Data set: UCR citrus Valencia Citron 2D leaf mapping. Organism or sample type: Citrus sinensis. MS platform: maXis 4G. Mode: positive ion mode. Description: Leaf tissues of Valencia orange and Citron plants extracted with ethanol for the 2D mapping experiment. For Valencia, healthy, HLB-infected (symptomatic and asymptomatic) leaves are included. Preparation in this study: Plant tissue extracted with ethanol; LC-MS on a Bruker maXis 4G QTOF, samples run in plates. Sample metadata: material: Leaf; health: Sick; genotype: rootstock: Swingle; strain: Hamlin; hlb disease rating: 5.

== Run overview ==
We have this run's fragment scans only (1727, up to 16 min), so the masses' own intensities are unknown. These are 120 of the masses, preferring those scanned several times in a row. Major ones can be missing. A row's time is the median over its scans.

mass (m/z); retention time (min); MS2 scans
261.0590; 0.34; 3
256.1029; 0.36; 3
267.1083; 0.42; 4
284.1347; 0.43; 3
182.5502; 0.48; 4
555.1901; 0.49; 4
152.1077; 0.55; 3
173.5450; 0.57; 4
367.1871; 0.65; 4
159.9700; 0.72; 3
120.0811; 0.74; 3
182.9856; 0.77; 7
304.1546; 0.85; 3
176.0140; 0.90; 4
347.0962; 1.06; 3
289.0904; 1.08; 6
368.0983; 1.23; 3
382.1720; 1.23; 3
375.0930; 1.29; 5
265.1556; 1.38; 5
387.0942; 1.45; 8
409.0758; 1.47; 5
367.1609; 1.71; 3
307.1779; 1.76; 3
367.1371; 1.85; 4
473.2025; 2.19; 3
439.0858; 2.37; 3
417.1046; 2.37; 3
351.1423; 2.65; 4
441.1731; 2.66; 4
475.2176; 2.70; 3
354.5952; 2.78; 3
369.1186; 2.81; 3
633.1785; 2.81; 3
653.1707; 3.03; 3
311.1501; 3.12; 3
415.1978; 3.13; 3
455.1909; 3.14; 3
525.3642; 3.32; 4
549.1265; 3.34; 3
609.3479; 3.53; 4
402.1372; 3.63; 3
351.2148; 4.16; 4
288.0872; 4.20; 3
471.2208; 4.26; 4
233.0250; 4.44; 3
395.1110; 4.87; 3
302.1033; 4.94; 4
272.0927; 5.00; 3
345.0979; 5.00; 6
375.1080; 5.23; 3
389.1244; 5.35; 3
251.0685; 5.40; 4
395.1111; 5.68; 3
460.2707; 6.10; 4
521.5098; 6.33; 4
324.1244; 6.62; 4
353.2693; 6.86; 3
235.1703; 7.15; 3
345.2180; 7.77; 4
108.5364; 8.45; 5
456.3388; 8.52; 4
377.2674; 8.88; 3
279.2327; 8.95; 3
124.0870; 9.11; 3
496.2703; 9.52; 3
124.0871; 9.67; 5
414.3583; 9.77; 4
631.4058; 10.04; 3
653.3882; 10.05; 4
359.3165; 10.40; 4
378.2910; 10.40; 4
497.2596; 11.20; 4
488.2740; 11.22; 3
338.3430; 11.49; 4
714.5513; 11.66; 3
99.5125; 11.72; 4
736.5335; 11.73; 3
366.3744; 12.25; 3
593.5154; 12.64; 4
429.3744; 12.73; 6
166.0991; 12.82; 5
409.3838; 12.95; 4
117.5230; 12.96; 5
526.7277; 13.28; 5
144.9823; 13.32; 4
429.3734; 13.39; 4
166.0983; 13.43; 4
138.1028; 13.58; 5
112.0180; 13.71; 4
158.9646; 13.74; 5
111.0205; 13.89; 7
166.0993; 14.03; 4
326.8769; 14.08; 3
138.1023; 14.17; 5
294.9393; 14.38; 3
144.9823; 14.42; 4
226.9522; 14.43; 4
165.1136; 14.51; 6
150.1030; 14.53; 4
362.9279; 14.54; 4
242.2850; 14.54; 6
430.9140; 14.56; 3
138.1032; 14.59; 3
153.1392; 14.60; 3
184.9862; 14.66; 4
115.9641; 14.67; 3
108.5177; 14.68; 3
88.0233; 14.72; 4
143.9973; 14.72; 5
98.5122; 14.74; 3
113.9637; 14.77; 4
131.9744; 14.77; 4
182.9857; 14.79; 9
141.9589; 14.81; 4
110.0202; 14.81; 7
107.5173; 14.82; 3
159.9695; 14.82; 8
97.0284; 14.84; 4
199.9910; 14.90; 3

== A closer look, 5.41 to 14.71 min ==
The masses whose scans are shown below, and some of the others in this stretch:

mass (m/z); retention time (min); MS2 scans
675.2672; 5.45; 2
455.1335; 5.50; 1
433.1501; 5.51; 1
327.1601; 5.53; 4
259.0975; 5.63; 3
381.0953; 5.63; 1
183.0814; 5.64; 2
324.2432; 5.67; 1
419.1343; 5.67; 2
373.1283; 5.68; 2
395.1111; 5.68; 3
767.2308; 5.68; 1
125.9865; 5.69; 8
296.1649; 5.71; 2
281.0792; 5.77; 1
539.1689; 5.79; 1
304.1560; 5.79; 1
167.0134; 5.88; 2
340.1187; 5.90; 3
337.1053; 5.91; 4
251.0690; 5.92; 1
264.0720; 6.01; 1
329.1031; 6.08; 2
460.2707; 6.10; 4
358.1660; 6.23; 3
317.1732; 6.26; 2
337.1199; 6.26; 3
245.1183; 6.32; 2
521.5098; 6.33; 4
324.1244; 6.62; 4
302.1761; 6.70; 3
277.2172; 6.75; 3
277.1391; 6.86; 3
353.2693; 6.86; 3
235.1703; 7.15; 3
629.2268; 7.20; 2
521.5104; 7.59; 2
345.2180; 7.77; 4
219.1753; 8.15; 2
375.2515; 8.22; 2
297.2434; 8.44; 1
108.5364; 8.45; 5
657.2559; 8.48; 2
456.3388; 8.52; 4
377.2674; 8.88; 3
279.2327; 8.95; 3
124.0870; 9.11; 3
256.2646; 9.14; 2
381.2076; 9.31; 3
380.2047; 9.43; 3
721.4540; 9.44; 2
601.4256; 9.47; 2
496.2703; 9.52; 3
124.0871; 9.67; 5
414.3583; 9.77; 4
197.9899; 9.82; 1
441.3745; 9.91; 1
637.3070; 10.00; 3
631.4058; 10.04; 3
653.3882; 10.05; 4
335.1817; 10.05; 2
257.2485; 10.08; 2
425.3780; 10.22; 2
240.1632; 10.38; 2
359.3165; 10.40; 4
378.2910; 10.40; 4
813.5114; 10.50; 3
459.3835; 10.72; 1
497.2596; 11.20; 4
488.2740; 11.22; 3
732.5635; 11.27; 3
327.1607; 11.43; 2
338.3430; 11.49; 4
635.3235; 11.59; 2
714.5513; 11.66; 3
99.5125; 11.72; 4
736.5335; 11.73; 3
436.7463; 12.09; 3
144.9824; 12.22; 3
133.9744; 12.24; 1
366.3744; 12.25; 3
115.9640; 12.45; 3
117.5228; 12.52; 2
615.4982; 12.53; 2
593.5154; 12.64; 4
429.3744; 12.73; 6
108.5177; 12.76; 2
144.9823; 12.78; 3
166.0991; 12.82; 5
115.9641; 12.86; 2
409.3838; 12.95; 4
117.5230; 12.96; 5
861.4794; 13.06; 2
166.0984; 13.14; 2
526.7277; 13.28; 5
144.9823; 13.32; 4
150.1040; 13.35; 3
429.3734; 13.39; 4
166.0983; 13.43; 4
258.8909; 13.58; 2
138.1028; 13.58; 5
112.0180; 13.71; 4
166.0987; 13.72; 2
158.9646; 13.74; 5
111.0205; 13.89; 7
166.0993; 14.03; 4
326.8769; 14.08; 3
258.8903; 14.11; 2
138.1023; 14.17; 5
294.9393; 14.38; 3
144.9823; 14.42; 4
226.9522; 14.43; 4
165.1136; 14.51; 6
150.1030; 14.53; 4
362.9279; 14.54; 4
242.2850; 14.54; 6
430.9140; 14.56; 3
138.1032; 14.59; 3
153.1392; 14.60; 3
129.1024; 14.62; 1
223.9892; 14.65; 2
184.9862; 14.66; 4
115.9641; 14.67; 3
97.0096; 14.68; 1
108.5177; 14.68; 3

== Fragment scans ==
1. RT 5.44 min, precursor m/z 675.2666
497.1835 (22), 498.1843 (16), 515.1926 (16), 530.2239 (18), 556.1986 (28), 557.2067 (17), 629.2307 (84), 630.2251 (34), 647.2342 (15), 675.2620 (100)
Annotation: Neutral losses: C2H4 to 647.2342. Formula: undetermined. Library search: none.

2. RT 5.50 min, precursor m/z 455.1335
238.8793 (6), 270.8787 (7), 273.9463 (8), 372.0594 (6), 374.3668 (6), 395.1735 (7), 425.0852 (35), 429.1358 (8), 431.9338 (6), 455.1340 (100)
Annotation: Tentative composition C22H24NaO9+. A better scan would help confirm this.

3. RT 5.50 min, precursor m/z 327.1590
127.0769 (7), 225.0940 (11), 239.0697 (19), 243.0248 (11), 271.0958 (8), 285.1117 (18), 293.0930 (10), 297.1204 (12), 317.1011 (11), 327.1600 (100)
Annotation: Tentative composition C20H23O4+.

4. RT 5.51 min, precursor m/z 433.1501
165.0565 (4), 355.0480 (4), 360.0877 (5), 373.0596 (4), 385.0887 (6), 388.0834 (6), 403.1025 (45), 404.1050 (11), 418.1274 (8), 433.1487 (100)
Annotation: Likely formula C22H24O9 ([M+H]+, ion C22H25O9+). Likely class: Flavonoids.
Peak formulas, by exact mass: 165.0565: C9H9O3+; 403.1025: C20H19O9+ (C2H6 lost); 433.1487: precursor

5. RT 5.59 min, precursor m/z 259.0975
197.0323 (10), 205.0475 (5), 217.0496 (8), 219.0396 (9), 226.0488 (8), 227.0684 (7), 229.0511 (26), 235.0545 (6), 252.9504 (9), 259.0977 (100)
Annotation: Tentative composition C15H15O4+.

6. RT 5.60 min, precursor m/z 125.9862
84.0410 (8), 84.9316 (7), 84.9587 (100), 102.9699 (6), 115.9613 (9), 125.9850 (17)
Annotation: Likely inorganic or metal-containing ion.

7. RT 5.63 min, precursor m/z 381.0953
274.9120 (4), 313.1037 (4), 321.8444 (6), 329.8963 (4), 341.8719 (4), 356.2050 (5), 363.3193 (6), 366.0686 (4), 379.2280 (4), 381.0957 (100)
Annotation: Tentative composition C19H18NaO7+. A better scan would help confirm this.

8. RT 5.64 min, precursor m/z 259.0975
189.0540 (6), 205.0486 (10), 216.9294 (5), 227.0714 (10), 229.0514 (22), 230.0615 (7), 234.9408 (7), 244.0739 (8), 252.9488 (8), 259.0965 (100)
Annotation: Likely formula C15H14O4 ([M+H]+, ion C15H15O4+).
Possible structures for C15H14O4 [M+H]+ (probability): Ptaeroxylin, CC1=CCc2c(cc3oc(C)cc(=O)c3c2O)OC1 21%; 5-Methoxyseselin, COc1cc2c(c3oc(=O)ccc13)C=CC(C)(C)O2 4%; not listed 75%
Peak formulas, by exact mass: 189.0540: C11H9O3+ (C4H6O lost); 205.0486: C11H9O4+ (C4H6 lost); 227.0714: C14H11O3+ (CH4O lost); 229.0514: C13H9O4+ (C2H6 lost); 259.0965: precursor

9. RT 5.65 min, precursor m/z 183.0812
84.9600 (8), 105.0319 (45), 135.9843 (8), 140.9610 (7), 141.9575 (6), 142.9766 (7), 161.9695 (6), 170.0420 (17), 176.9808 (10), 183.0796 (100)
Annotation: Ion formula C13H11O+; adduct and structure open. A better scan would help confirm this.

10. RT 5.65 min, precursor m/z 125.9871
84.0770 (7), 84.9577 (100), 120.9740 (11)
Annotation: Likely calcium adduct ion: CaC3H4NO2+. A better scan would help confirm this.

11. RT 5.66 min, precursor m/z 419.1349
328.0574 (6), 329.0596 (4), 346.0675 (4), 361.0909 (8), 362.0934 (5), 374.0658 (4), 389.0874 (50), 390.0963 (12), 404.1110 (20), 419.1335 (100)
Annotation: Tentatively 7-Hydroxy-3,3',4',5,6,8-hexamethoxyflavone, COc1ccc(-c2oc3c(OC)c(O)c(OC)c(OC)c3c(=O)c2OC)cc1OC or a related isomer (C21H22O9, [M+H]+). Likely class: Flavonoids.
Peak formulas, by exact mass: 361.0909: C18H17O8+ (C3H6O lost); 389.0874: C19H17O9+ (C2H6 lost); 419.1335: precursor

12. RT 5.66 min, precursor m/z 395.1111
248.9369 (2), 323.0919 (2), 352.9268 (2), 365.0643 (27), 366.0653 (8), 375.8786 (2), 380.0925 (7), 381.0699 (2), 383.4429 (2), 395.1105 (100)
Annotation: Likely formula C20H20O7 ([M+Na]+, ion C20H20NaO7+).
Peak formulas, by exact mass: 365.0643: C18H14NaO7+ (C2H6 lost); 395.1105: precursor

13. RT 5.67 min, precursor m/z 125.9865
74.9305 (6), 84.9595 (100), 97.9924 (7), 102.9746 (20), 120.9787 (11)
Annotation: Likely inorganic or metal-containing ion.

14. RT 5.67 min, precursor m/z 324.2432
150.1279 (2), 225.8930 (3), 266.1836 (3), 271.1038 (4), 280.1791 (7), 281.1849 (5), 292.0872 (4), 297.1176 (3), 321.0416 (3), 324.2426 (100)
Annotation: Tentatively 4-[4-(diethylamino)benzenecarboximidoyl]-N,N-diethylaniline, CCN(CC)c1ccc(C(=N)c2ccc(N(CC)CC)cc2)cc1 (C21H29N3, [M+H]+).

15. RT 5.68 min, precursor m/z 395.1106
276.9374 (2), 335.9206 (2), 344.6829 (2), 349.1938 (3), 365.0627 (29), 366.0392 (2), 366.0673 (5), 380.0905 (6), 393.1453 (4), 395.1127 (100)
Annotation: Likely formula C20H20O7 ([M+Na]+, ion C20H20NaO7+).
Peak formulas, by exact mass: 365.0627: C18H14NaO7+ (C2H6 lost); 395.1127: precursor

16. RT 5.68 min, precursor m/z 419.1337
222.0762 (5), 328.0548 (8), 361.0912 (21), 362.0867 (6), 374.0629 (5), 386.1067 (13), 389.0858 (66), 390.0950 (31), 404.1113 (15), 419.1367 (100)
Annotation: Likely formula C21H22O9 ([M+H]+, ion C21H23O9+). Likely class: Flavonoids.
Peak formulas, by exact mass: 361.0912: C18H17O8+ (C3H6O lost); 389.0858: C19H17O9+ (C2H6 lost); 419.1367: precursor

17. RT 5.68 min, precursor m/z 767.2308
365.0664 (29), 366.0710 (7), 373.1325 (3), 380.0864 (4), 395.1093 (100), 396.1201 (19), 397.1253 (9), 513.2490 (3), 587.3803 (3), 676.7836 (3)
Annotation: Elutes with scan 12, and together they fit one molecule, C20H20O7, as [M+Na]+ there and [2M+Na]+ here. That would make the ion C40H40NaO14+.

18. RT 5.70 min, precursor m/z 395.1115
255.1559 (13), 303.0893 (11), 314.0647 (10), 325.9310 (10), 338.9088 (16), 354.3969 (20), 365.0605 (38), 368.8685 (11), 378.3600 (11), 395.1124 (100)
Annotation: Formula: undetermined. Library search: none.

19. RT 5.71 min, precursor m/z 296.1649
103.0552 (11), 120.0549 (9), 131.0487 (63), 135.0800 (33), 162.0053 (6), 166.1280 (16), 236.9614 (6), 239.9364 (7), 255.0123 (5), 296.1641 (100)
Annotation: Tentative composition C19H22NO2+. A better scan would help confirm this.
Peak formulas, by exact mass: 103.0552: C8H7+; 131.0487: C9H7O+; 135.0800: C9H11O+; 296.1641: precursor

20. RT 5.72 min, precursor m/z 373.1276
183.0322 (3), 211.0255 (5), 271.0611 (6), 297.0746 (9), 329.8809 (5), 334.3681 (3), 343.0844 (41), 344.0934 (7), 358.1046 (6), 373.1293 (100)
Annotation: Comes out with scan 12, and the two masses fit one molecule, C20H20O7, as [M+Na]+ there and [M+H]+ here. Tentatively Tangeritin, COc1ccc(-c2cc(=O)c3c(OC)c(OC)c(OC)c(OC)c3o2)cc1 or a related isomer (C20H20O7, [M+H]+). Likely class: Flavonoids.
Possible structures for C20H20O7 [M+H]+ (probability): Tangeritin, COc1ccc(-c2cc(=O)c3c(OC)c(OC)c(OC)c(OC)c3o2)cc1 23%; not listed 77%
Peak formulas, by exact mass: 211.0255: C9H7O6+; 271.0611: C15H11O5+; 297.0746: C17H13O5+ (C3H8O2 lost); 343.0844: C18H15O7+ (C2H6 lost); 373.1293: precursor

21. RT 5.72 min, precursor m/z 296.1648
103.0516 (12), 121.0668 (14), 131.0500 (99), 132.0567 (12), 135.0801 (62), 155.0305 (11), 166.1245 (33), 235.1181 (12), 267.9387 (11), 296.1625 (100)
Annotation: Likely formula C19H21NO2 ([M+H]+, ion C19H22NO2+). Likely class: Cinnamic acids and derivatives.
Possible structures for C19H21NO2 [M+H]+ (probability): Herclavine, COc1ccc(CCN(C)C(=O)C=Cc2ccccc2)cc1 38%; CC(NC(=O)C=Cc1ccccc1)=C1C(=O)CC2C1C2(C)C 9%; N-[3-(4-methoxyphenyl)propyl]-3-phenylprop-2-enamide, COc1ccc(CCCNC(=O)C=Cc2ccccc2)cc1 4%; not listed 49%
Peak formulas, by exact mass: 131.0500: C9H7O+; 135.0801: C9H11O+; 166.1245: C10H16NO+; 296.1625: precursor

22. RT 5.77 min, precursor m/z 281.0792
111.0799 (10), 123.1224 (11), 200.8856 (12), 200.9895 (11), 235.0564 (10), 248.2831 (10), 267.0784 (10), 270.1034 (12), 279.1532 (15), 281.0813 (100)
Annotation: Tentative composition C15H14NaO4+. A better scan would help confirm this.

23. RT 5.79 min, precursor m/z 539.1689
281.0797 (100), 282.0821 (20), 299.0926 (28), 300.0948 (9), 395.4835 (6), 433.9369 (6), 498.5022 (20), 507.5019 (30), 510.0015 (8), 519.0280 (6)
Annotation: Tentative composition C30H28NaO8+.
Peak formulas, by exact mass: 299.0926: C17H15O5+

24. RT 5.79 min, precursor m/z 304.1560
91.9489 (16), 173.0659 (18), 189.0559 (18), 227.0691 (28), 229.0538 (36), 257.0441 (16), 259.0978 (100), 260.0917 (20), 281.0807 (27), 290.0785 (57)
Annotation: Tentative composition C17H22NO4+. A better scan would help confirm this. Some main peaks are unassigned, so the spectrum may be mixed.

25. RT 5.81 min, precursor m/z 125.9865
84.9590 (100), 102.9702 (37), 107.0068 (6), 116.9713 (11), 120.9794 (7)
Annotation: Likely inorganic or metal-containing ion.

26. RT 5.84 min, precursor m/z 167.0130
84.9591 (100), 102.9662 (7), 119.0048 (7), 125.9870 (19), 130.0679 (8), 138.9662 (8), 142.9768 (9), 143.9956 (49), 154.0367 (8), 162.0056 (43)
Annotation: Likely inorganic or metal-containing ion.

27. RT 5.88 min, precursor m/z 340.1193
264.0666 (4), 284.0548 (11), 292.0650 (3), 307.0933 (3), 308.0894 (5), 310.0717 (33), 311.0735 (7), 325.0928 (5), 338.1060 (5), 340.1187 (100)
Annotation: Tentative composition C19H18NO5+. A better scan would help confirm this.
Peak formulas, by exact mass: 264.0666: C16H10NO3+ (C3H8O2 lost); 284.0548: C15H10NO5+ (C4H8 lost); 310.0717: C17H12NO5+ (C2H6 lost); 340.1187: precursor

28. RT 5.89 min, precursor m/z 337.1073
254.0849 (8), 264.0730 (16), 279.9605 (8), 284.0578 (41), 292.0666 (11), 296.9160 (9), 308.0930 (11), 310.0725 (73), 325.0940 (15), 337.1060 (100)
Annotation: Tentative composition C18H18NaO5+. This ion alone may not settle the call. Some main peaks are unassigned, so the spectrum may be mixed.

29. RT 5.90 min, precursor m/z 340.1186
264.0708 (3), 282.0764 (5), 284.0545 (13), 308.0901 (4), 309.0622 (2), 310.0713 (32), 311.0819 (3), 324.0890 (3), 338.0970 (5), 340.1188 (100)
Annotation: Likely formula C19H17NO5 ([M+H]+, ion C19H18NO5+).
Peak formulas, by exact mass: 282.0764: C16H12NO4+ (C3H6O lost); 284.0545: C15H10NO5+ (C4H8 lost); 308.0901: C18H14NO4+ (CH4O lost); 310.0713: C17H12NO5+ (C2H6 lost); 324.0890: C18H14NO5+ (CH4 lost); 340.1188: precursor

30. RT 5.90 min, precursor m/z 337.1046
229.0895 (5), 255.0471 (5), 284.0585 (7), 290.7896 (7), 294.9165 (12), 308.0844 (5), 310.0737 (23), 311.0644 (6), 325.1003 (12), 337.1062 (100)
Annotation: Tentative composition C18H18NaO5+. This ion alone may not settle the call.

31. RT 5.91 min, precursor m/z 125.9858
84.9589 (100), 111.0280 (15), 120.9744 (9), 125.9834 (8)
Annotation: Likely calcium adduct ion: CaC3H4NO2+. A better scan would help confirm this.

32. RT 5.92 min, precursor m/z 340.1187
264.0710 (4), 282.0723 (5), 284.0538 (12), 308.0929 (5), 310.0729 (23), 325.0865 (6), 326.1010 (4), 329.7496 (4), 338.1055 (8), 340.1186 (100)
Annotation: Tentative composition C19H18NO5+.

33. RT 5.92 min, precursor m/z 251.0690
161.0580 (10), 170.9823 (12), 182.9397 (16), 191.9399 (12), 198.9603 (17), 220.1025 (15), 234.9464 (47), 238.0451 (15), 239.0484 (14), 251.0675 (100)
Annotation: Tentative composition C14H12NaO3+. This ion alone may not settle the call.

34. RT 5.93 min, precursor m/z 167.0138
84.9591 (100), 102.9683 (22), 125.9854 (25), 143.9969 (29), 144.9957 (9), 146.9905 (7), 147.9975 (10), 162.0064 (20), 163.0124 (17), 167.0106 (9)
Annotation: Likely manganese adduct ion: MnC6H10NO+.

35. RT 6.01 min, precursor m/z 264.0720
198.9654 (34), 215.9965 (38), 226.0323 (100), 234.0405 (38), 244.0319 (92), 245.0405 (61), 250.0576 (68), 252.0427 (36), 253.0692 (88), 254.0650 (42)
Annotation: Formula: undetermined. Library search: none.

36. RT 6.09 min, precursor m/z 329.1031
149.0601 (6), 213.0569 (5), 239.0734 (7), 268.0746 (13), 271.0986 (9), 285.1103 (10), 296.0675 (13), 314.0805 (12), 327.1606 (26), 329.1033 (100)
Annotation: Likely formula C18H16O6 ([M+H]+, ion C18H17O6+). A better scan would help confirm this.
Possible structures for C18H16O6 [M+H]+ (probability): 3'-Hydroxy-5,7,4'-trimethoxy-4-phenylcoumarin, COc1cc(OC)c2c(-c3ccc(OC)c(O)c3)cc(=O)oc2c1 15%; Exostemin, COc1ccc(-c2cc(=O)oc3c(O)c(OC)cc(OC)c23)cc1 6%; COc1cc(-c2cc(=O)oc3cc(O)ccc23)cc(OC)c1OC 3%; not listed 76%
Peak formulas, by exact mass: 149.0601: C9H9O2+; 213.0569: C13H9O3+; 271.0986: C16H15O4+ (C2H2O2 lost); 285.1103: C17H17O4+ (CO2 lost); 329.1033: precursor

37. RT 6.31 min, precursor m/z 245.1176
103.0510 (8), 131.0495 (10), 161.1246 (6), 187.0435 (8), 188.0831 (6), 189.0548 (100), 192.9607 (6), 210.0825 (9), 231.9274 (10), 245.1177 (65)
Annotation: Likely formula C15H16O3 ([M+H]+, ion C15H17O3+). Likely class: Coumarins and derivatives.
Possible structures for C15H16O3 [M+H]+ (probability): Osthole, COc1ccc2ccc(=O)oc2c1CC=C(C)C 34%; 7-methoxy-8-pent-2-enylchromen-2-one, CCC=CCc1c(OC)ccc2ccc(=O)oc12 8%; not listed 58%
Peak formulas, by exact mass: 131.0495: C9H7O+; 189.0548: C11H9O3+ (C4H8 lost); 245.1177: precursor

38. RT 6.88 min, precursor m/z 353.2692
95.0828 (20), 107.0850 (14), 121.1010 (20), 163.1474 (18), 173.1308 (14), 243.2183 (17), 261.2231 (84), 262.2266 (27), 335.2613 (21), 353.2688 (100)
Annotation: Ion formula C21H37O4+; adduct and structure open.
Peak formulas, by exact mass: 107.0850: C8H11+; 121.1010: C9H13+; 163.1474: C12H19+; 261.2231: C18H29O+ (C3H8O3 lost); 335.2613: C21H35O3+ (H2O lost); 353.2688: precursor

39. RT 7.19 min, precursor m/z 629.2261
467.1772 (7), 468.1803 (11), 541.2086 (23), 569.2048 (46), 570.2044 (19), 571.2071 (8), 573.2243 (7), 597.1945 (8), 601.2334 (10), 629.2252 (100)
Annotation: Neutral losses: CO to 601.2334, C2H4O2 to 569.2048, C6H10O5 to 467.1772. Formula: undetermined. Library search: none.

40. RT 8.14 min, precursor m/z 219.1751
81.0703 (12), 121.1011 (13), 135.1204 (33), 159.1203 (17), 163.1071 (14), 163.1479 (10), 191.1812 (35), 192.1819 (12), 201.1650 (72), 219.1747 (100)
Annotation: Ion formula C15H23O+; adduct and structure open.
Peak formulas, by exact mass: 81.0703: C6H9+; 121.1011: C9H13+ (C6H10O lost); 163.1479: C12H19+ (C3H4O lost); 191.1812: C14H23+ (CO lost); 201.1650: C15H21+ (H2O lost); 219.1747: precursor

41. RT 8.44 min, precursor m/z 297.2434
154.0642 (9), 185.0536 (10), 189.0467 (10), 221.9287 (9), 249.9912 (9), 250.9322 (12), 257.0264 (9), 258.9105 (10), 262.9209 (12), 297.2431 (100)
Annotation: Tentative composition C18H33O3+. A better scan would help confirm this.

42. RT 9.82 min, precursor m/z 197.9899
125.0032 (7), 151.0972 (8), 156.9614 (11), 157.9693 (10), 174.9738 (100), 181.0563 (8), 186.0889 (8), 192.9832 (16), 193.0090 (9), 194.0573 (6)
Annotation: Likely inorganic or metal-containing ion.

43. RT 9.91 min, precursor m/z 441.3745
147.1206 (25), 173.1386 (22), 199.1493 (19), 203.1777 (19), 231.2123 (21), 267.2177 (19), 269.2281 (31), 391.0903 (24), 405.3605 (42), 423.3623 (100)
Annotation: Tentative composition C30H49O2+. Some main peaks are unassigned, so the spectrum may be mixed.

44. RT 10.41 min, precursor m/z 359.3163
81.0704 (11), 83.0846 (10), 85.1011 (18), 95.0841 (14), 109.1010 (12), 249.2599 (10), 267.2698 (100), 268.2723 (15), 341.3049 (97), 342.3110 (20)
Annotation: Tentative: MG 18:0 (C21H42O4, [M+H]+). The spectrum gives chain length, not branching or attachment site.
Peak formulas, by exact mass: 81.0704: C6H9+; 83.0846: C6H11+; 85.1011: C6H13+; 109.1010: C8H13+; 249.2599: C18H33+; 267.2698: C18H35O+ (C3H8O3 lost); 341.3049: C21H41O3+ (H2O lost)

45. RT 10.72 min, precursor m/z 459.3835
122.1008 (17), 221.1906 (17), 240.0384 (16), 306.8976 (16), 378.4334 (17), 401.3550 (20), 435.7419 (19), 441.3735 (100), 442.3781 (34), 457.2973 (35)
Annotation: Tentative composition C30H51O3+. Some main peaks are unassigned, so the spectrum may be mixed.

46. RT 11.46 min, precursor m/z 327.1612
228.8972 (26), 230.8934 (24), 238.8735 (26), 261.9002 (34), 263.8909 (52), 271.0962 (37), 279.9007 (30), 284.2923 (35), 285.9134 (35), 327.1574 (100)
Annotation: Tentative composition C20H23O4+. A better scan would help confirm this. Some main peaks are unassigned, so the spectrum may be mixed.

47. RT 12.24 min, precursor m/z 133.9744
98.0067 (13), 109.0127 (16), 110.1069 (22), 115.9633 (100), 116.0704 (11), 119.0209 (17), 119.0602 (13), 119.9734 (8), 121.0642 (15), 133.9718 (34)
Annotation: Neutral losses: H2O to 115.9633. Formula: undetermined. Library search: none.

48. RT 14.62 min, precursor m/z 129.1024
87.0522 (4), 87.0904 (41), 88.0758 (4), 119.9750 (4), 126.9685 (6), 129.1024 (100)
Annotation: Likely formula C6H12N2O ([M+H]+, ion C6H13N2O+).
Possible structures for C6H12N2O [M+H]+ (probability): 1-Acetylpiperazine, CC(=O)N1CCNCC1 32%; N-[2-(aziridin-1-yl)ethyl]acetamide, CC(=O)NCCN1CC1 7%; N-(2-iminopropyl)-N-methylacetamide, CC(=N)CN(C)C(C)=O 3%; not listed 58%
Peak formulas, by exact mass: 87.0904: C4H11N2+ (C2H2O lost); 88.0758: C4H10NO+ (C2H3N lost); 129.1024: precursor

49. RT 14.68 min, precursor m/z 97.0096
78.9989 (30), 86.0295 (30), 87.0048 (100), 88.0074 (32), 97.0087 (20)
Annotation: Tentative composition C2H3F2O2+. Some main peaks are unassigned, so the spectrum may be mixed.

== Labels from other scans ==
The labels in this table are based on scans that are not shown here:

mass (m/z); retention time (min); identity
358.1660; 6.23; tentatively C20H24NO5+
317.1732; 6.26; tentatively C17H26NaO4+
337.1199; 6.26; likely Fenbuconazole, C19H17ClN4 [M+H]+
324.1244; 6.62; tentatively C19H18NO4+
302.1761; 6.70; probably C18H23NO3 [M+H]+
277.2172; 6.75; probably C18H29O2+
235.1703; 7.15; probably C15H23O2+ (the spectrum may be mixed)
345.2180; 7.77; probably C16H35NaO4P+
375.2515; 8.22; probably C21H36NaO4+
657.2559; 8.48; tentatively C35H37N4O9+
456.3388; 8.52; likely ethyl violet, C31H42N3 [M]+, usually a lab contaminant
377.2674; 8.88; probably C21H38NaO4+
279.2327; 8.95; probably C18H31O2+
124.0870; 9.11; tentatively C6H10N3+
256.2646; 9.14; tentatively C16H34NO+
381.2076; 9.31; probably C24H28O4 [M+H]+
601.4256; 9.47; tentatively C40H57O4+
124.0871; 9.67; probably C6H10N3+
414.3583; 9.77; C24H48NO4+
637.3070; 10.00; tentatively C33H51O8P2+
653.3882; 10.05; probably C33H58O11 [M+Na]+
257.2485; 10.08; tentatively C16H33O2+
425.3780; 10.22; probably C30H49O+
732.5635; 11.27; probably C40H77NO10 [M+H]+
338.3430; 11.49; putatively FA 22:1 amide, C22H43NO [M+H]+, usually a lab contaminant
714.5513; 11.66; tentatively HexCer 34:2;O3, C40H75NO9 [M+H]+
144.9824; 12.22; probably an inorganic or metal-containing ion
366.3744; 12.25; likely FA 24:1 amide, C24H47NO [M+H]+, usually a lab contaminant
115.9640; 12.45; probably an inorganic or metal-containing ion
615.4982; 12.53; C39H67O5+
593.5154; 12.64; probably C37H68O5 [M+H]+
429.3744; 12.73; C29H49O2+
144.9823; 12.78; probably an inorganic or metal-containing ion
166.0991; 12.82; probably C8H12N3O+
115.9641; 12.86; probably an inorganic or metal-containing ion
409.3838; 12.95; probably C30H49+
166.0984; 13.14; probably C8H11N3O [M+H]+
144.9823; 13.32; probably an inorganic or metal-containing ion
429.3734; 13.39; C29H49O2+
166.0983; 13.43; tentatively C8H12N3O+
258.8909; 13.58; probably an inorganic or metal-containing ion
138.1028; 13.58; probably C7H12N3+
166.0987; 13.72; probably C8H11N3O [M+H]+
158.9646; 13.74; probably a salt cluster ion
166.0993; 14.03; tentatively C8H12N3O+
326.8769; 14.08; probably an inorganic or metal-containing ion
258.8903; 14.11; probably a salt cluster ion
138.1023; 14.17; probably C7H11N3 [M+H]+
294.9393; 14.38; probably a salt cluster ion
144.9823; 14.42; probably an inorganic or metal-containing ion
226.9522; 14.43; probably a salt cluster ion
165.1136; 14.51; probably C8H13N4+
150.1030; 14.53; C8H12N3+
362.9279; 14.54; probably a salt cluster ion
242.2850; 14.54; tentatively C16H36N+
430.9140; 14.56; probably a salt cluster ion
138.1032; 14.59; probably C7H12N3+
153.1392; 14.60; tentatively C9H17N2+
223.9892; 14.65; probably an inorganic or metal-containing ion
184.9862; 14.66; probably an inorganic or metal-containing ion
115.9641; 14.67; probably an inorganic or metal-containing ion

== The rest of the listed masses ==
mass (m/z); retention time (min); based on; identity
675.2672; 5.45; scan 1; unknown
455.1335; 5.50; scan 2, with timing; probably [M+Na]+ of the molecule that gives 433.1501 (C22H24O9)
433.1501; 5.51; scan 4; probably C22H24O9 [M+H]+
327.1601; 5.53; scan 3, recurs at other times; tentatively C20H23O4+ (perhaps background, or a peak's tail)
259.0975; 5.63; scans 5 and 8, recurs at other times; probably C15H14O4 [M+H]+ (perhaps background, or a peak's tail)
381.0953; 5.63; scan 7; tentatively C19H18NaO7+
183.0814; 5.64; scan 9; probably C13H11O+
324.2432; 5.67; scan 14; tentatively 4-[4-(diethylamino)benzenecarboximidoyl]-N,N-diethylaniline, C21H29N3 [M+H]+, usually a lab contaminant
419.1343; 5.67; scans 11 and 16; tentatively 7-Hydroxy-3,3',4',5,6,8-hexamethoxyflavone or an isomer, C21H22O9 [M+H]+
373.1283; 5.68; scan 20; tentatively Tangeritin or an isomer, C20H20O7 [M+H]+
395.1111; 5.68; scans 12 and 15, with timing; probably [M+Na]+ of the molecule that gives 373.1283 (tentatively Tangeritin or an isomer)
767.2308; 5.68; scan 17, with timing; probably [2M+Na]+ of the molecule that gives 373.1283 (tentatively Tangeritin or an isomer)
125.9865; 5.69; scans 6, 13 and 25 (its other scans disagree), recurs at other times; probably an inorganic or metal-containing ion (perhaps background, or a peak's tail)
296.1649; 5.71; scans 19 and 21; probably C19H21NO2 [M+H]+
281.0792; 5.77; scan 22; tentatively C15H14NaO4+
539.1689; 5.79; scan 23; tentatively C30H28NaO8+
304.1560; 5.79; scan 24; tentatively C17H22NO4+ (the spectrum may be mixed)
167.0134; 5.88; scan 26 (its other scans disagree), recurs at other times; probably an inorganic or metal-containing ion (perhaps background, or a peak's tail)
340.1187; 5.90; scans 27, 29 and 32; probably C19H17NO5 [M+H]+
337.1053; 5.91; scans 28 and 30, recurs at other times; tentatively C18H18NaO5+ (the spectrum may be mixed) (perhaps background, or a peak's tail)
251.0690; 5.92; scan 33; tentatively C14H12NaO3+
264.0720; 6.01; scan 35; unknown
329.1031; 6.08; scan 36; probably C18H16O6 [M+H]+
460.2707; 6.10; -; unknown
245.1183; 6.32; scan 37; probably C15H16O3 [M+H]+
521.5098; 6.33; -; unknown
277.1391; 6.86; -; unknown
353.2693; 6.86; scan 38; C21H37O4+
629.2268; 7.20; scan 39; unknown
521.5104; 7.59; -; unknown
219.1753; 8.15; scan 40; C15H23O+
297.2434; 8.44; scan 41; tentatively C18H33O3+
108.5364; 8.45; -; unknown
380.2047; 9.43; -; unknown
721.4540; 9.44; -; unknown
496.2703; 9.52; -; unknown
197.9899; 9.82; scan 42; probably an inorganic or metal-containing ion
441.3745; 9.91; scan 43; tentatively C30H49O2+ (the spectrum may be mixed)
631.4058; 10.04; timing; probably [M+H]+ of the molecule that gives 653.3882 (C33H58O11)
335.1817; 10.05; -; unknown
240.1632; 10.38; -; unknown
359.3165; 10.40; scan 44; tentatively MG 18:0 or an isomer, C21H42O4 [M+H]+
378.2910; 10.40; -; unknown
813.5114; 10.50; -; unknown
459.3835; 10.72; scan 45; tentatively C30H51O3+ (the spectrum may be mixed)
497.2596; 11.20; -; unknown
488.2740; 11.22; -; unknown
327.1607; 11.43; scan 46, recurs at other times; tentatively C20H23O4+ (the spectrum may be mixed) (perhaps background, or a peak's tail)
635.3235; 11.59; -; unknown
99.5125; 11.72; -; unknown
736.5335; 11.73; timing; probably [M+Na]+ of the molecule that gives 714.5513 (tentatively HexCer 34:2;O3)
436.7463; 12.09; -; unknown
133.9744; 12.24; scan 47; unknown
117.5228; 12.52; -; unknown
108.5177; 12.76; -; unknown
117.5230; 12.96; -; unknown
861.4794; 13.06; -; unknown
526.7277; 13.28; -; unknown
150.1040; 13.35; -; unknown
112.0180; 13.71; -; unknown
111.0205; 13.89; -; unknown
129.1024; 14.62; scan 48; probably C6H12N2O [M+H]+
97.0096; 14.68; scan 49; tentatively C2H3F2O2+ (the spectrum may be mixed)
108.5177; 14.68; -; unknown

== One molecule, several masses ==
- At 5.51 min, 2 masses probably come from one molecule, C22H24O9: 433.1501 [M+H]+ and 455.1335 [M+Na]+.
- At 5.68 min, 3 masses probably come from one molecule, tentatively Tangeritin or an isomer (C20H20O7): 373.1283 [M+H]+, 395.1111 [M+Na]+ and 767.2308 [2M+Na]+.
- At 10.05 min, 2 masses probably come from one molecule, C33H58O11: 653.3882 [M+Na]+ and 631.4058 [M+H]+.
- At 11.66 min, 2 masses probably come from one molecule, tentatively HexCer 34:2;O3 (C40H75NO9): 714.5513 [M+H]+ and 736.5335 [M+Na]+.